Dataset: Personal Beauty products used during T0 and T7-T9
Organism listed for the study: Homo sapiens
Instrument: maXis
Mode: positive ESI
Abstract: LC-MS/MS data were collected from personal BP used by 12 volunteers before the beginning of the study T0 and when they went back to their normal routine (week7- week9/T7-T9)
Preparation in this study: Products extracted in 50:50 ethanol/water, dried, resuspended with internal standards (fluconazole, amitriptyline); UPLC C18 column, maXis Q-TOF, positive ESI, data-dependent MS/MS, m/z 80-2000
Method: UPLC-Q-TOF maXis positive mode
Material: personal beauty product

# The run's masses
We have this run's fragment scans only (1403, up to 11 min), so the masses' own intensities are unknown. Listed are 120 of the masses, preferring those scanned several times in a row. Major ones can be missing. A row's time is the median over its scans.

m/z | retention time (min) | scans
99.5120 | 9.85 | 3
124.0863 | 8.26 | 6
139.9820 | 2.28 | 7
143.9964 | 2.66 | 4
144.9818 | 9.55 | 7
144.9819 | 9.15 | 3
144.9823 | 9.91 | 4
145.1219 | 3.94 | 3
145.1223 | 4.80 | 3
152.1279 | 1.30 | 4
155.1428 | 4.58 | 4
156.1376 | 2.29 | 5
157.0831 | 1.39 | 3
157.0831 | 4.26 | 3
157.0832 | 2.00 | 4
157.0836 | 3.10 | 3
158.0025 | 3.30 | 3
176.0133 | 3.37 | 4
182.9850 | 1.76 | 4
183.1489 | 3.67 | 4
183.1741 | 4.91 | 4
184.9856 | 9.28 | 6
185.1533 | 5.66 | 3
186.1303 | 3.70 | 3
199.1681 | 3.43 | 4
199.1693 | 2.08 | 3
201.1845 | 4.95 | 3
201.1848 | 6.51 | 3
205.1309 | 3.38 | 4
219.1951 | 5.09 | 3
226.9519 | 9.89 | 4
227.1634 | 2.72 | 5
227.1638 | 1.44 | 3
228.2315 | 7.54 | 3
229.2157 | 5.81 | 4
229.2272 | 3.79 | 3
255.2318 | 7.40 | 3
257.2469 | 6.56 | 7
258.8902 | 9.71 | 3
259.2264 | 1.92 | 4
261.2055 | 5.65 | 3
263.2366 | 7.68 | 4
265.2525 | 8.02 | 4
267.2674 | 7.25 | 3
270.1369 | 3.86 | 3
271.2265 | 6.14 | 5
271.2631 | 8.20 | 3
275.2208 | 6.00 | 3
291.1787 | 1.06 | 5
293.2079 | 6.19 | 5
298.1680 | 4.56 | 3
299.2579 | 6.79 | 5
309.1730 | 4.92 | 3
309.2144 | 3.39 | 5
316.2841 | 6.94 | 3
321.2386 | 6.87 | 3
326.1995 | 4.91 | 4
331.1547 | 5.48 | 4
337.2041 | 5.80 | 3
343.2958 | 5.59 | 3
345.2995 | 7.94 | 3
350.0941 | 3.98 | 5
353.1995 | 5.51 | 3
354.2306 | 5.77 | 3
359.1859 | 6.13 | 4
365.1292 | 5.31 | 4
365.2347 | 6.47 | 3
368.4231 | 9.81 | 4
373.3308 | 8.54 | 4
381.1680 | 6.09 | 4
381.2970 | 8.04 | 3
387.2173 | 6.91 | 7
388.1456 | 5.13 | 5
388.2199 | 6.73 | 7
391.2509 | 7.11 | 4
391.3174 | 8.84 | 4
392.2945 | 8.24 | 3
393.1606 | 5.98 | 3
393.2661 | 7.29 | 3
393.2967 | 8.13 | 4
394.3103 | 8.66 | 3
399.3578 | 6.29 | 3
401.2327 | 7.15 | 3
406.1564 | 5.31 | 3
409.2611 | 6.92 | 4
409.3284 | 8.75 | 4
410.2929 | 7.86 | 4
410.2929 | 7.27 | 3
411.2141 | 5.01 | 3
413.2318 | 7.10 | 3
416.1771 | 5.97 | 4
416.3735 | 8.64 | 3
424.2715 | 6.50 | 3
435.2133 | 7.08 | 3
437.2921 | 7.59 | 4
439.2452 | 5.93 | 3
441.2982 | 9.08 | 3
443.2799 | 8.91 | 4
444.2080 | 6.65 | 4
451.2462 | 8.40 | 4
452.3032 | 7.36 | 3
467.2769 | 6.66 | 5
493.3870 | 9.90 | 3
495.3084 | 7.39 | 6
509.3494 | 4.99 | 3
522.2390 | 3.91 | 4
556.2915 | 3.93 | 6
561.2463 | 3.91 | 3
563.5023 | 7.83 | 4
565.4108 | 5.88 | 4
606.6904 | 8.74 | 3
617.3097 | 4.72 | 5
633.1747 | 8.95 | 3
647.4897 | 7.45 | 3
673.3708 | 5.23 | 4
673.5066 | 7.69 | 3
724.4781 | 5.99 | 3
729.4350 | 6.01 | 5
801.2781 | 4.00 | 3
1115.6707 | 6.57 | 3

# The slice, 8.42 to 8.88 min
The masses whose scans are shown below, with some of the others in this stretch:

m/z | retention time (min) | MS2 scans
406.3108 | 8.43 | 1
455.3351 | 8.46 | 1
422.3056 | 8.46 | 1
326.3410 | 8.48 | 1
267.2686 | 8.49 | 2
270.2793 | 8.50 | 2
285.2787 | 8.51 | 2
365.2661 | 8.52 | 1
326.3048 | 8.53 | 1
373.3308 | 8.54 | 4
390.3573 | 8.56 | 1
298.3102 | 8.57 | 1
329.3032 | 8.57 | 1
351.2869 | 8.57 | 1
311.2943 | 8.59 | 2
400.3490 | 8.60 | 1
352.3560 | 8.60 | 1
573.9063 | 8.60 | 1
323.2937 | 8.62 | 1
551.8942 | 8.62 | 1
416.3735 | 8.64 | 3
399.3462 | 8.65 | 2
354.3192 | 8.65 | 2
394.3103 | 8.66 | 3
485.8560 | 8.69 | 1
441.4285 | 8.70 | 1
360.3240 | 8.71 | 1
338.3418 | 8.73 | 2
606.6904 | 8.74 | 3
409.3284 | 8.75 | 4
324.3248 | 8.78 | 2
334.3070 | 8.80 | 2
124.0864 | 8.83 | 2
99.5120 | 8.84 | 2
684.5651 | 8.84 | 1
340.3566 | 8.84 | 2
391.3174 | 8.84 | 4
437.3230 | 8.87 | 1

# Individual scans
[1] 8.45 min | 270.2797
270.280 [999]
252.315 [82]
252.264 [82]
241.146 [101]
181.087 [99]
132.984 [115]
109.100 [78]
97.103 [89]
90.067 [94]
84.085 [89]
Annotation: Tentative composition C17H36NO+. A better scan would help confirm this.

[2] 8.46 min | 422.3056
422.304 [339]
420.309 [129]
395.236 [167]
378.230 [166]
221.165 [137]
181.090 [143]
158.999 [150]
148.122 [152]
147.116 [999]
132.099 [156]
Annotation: Tentative composition C28H40NO2+.

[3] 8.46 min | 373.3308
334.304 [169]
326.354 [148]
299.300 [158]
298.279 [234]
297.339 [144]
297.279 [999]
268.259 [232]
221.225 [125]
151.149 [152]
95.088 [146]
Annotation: Tentative composition C22H45O4+.

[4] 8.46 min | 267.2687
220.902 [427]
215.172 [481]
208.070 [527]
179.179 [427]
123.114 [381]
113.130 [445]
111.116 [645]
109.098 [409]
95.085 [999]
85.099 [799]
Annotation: Tentative composition C18H35O+. Some main peaks are unassigned, so the spectrum may be mixed.

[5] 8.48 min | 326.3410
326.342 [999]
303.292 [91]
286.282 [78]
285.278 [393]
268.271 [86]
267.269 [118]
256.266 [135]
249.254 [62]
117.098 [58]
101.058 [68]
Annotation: Formula: undetermined. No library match.

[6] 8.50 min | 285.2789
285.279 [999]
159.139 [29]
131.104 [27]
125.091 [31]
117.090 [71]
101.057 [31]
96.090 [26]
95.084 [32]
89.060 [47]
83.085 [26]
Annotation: The ion is C18H37O2+.

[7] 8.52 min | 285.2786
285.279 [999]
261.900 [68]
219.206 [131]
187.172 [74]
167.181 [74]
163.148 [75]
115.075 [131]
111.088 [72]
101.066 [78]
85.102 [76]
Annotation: Tentative composition C18H37O2+.

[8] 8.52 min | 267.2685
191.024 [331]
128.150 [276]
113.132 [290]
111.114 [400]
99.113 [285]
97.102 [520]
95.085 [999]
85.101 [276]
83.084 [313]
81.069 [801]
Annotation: The ion is C18H35O+. A better scan would help confirm this. (p = 0.97).
Assigned peaks:
  m/z 81.069 C6H9+ (loss of C12H26O)
  m/z 83.084 C6H11+ (loss of C12H24O)
  m/z 85.101 C6H13+ (loss of C12H22O)
  m/z 95.085 C7H11+ (loss of C11H24O)
  m/z 97.102 C7H13+ (loss of C11H22O)
  m/z 113.132 C8H17+ (loss of C10H18O)

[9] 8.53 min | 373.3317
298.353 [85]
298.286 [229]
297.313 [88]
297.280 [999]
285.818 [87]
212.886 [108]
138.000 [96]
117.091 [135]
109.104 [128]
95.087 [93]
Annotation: Tentative composition C22H45O4+. (p = 0.81).
Assigned peaks:
  m/z 117.091 C6H13O2+
  m/z 297.280 C19H37O2+ (loss of C3H8O2)
  m/z 297.313 C20H41O+ (loss of C2H4O3)

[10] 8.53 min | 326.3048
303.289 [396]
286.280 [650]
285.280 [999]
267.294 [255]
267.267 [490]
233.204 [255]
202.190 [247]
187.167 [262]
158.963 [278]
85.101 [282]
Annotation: The ion is C20H40NO2+. Some main peaks are unassigned, so the spectrum may be mixed.

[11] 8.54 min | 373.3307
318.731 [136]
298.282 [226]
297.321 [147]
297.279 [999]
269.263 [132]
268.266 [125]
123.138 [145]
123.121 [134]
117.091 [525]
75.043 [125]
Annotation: Tentative composition C22H45O4+. Some main peaks are unassigned, so the spectrum may be mixed.

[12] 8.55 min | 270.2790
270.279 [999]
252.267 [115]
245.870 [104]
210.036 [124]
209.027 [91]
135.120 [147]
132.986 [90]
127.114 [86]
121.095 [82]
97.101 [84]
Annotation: Tentative composition C17H36NO+. A better scan would help confirm this.

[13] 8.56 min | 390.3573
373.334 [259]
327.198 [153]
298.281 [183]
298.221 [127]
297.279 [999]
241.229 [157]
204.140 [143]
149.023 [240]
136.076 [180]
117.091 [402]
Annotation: Tentative composition C22H48NO4+.

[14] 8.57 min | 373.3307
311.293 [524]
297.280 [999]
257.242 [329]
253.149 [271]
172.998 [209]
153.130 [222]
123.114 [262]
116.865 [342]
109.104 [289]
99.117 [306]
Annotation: Tentative composition C22H45O4+. Some main peaks are unassigned, so the spectrum may be mixed.

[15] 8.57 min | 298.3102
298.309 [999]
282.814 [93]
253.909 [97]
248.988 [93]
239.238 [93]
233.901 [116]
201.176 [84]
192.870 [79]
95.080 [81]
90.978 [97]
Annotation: Tentative composition C19H40NO+.

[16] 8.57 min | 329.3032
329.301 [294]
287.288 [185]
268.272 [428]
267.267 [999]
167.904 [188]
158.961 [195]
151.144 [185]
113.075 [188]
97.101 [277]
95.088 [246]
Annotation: The ion is C20H41O3+. A better scan would help confirm this. Some main peaks are unassigned, so the spectrum may be mixed.

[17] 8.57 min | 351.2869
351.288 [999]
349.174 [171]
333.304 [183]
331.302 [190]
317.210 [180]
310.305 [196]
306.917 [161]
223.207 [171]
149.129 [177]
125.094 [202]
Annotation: Tentative composition C20H40NaO3+. This ion alone may not settle the call.

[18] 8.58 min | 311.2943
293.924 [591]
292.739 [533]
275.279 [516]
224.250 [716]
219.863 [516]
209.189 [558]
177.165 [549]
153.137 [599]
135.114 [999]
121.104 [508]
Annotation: Tentative composition C20H39O2+. Some main peaks are unassigned, so the spectrum may be mixed.

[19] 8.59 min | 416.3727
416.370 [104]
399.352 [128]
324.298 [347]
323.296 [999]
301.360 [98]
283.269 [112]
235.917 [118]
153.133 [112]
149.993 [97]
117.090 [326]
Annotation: Tentative composition C24H50NO4+. (p = 0.78).
Assigned peaks:
  m/z 117.090 C6H13O2+
  m/z 323.296 C21H39O2+
  m/z 416.370 C24H50NO4+ (precursor)

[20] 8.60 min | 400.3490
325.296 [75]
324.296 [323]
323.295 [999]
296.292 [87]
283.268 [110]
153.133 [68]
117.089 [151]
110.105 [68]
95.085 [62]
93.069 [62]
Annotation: Tentative composition C24H47O4+. What was isolated is the M+1 isotope of that ion. (p = 0.74)

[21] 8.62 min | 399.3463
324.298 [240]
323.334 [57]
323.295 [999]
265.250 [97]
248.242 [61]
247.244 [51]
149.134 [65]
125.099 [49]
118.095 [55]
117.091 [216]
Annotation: Likely formula C24H46O4 ([M+H]+, ion C24H47O4+). (p = 0.84).
Candidates for C24H46O4 [M+H]+, with the chance of each:
  Dilauroyl peroxide, CCCCCCCCCCCC(=O)OOC(=O)CCCCCCCCCCC, p=0.23
  1-(2-hydroxypropoxy)propan-2-yl (Z)-octadec-9-enoate, CCCCCCCCC=CCCCCCCCC(=O)OC(C)COCC(C)O, p=0.09
  2-(2-methoxyethoxy)ethyl 8-(2-octylcyclopropyl)octanoate, CCCCCCCCC1CC1CCCCCCCC(=O)OCCOCCOC, p=0.05
  2-(2-hydroxypropoxy)propyl octadec-9-enoate, CCCCCCCCC=CCCCCCCCC(=O)OCC(C)OCC(C)O, p=0.04
  something else, p=0.59
Assigned peaks:
  m/z 117.091 C6H13O2+
  m/z 323.295 C21H39O2+ (loss of C3H8O2)

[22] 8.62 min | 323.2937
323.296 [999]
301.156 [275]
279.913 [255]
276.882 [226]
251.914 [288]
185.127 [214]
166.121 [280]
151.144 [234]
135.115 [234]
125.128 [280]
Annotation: Tentative composition C21H39O2+. Possibly formed in the source. Some main peaks are unassigned, so the spectrum may be mixed.

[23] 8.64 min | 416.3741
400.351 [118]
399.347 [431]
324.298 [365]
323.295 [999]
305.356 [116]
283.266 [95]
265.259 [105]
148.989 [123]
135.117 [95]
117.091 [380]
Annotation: Elutes with scan 21, and the two masses fit one molecule, C24H46O4, as [M+H]+ there and [M+NH4]+ here. So this ion is probably C24H50NO4+.
Candidates for C24H46O4 [M+NH4]+, with the chance of each:
  2-hexanoyloxyoctadecanoic acid, CCCCCCCCCCCCCCCCC(OC(=O)CCCCC)C(=O)O, p=0.13
  1-(2-hydroxypropoxy)propan-2-yl (Z)-octadec-9-enoate, CCCCCCCCC=CCCCCCCCC(=O)OC(C)COCC(C)O, p=0.05
  Dilauroyl peroxide, CCCCCCCCCCCC(=O)OOC(=O)CCCCCCCCCCC, p=0.04
  something else, p=0.78
Assigned peaks:
  m/z 117.091 C6H13O2+
  m/z 135.117 C10H15+
  m/z 323.295 C21H39O2+
  m/z 399.347 C24H47O4+ (loss of NH3)

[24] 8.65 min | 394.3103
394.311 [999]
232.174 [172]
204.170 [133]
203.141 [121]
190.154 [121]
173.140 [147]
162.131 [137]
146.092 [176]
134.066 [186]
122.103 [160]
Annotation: Formula: undetermined. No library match.

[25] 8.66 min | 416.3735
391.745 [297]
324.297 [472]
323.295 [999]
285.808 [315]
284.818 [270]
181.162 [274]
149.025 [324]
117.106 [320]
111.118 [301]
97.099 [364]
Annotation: Comes out with scan 21, and together they fit one molecule, C24H46O4, as [M+H]+ there and [M+NH4]+ here. The ion is then C24H50NO4+.

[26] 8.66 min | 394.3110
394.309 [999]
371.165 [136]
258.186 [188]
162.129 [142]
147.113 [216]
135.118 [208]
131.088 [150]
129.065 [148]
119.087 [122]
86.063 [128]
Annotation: Low-mass fragments fit 135.118 C10H15+. Formula: undetermined. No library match.

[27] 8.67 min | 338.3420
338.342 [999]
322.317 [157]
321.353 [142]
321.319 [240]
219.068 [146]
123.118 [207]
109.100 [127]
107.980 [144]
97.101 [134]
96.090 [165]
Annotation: Tentative composition C22H44NO+.

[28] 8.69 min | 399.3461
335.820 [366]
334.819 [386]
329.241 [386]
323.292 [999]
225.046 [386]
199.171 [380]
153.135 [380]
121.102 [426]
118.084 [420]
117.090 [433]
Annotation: Tentative composition C24H47O4+. Some main peaks are unassigned, so the spectrum may be mixed.

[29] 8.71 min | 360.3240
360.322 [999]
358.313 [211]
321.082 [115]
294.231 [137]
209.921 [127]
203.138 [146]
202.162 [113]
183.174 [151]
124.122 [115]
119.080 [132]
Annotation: Tentative composition C22H43NNaO+. This ion alone may not settle the call.

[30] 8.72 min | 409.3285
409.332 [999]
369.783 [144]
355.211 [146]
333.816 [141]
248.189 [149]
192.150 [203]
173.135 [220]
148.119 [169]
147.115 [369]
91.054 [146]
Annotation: Tentative composition C23H46NaO4+. This ion alone may not settle the call.

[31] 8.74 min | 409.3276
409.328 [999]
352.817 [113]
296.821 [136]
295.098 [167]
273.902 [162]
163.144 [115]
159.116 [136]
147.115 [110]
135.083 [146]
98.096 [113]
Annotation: Tentative composition C23H46NaO4+. This ion alone may not settle the call.

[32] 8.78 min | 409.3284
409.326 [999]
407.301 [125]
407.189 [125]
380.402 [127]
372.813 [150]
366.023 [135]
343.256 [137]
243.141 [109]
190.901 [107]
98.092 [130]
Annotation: Tentative composition C23H46NaO4+. This ion alone may not settle the call.

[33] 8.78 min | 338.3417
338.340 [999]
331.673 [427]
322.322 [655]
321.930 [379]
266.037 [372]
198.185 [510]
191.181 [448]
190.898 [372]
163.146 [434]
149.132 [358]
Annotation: Likely formula C22H43NO ([M+H]+, ion C22H44NO+).

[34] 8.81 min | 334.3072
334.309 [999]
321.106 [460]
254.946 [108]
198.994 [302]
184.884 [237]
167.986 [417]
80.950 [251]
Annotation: Tentative composition C20H41NNaO+. This ion alone may not settle the call.

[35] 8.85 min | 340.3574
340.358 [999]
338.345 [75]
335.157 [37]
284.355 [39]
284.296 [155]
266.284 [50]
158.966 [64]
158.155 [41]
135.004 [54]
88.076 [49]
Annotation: Tentative composition C22H46NO+.

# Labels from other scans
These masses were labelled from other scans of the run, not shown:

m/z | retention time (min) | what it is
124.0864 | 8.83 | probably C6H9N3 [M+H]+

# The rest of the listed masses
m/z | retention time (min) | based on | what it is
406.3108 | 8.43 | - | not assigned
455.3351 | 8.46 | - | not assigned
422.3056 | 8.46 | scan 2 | tentatively C28H40NO2+
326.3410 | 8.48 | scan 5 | not assigned
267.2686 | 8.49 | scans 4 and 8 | tentatively C18H35O+ (the spectrum may be mixed)
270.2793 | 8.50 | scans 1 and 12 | tentatively C17H36NO+
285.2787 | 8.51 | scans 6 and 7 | probably C18H37O2+
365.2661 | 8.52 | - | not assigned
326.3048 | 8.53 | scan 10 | probably C20H40NO2+ (the spectrum may be mixed)
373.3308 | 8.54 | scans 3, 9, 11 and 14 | tentatively C22H45O4+
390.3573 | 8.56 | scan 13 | tentatively C22H48NO4+
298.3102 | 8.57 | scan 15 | tentatively C19H40NO+
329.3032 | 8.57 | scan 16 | probably C20H41O3+ (the spectrum may be mixed)
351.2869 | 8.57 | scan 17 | tentatively C20H40NaO3+
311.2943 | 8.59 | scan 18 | tentatively C20H39O2+ (the spectrum may be mixed)
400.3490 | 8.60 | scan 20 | perhaps an isotope peak of C24H47O4+
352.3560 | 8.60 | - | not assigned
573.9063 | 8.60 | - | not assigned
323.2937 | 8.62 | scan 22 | tentatively C21H39O2+ (the spectrum may be mixed)
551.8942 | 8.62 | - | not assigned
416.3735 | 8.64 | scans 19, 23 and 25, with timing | probably [M+NH4]+ of the molecule that gives 399.3462 (C24H46O4)
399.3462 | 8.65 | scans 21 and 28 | probably C24H46O4 [M+H]+
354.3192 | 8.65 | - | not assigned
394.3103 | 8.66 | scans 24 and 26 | not assigned
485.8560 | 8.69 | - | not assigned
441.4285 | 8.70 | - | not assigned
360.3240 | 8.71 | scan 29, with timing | probably [M+Na]+ of the molecule that gives 338.3418 (C22H43NO)
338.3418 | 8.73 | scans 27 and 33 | probably C22H43NO [M+H]+
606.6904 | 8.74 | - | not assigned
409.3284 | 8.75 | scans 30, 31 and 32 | tentatively C23H46NaO4+
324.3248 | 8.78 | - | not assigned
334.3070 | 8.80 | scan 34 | tentatively C20H41NNaO+
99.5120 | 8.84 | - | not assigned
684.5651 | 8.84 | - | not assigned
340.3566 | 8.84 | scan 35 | tentatively C22H46NO+
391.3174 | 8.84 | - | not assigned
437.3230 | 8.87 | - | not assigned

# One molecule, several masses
- At 8.65 min, 2 masses probably come from one molecule, C24H46O4: 399.3462 [M+H]+ and 416.3735 [M+NH4]+.
- At 8.73 min, 2 masses probably come from one molecule, C22H43NO: 338.3418 [M+H]+ and 360.3240 [M+Na]+.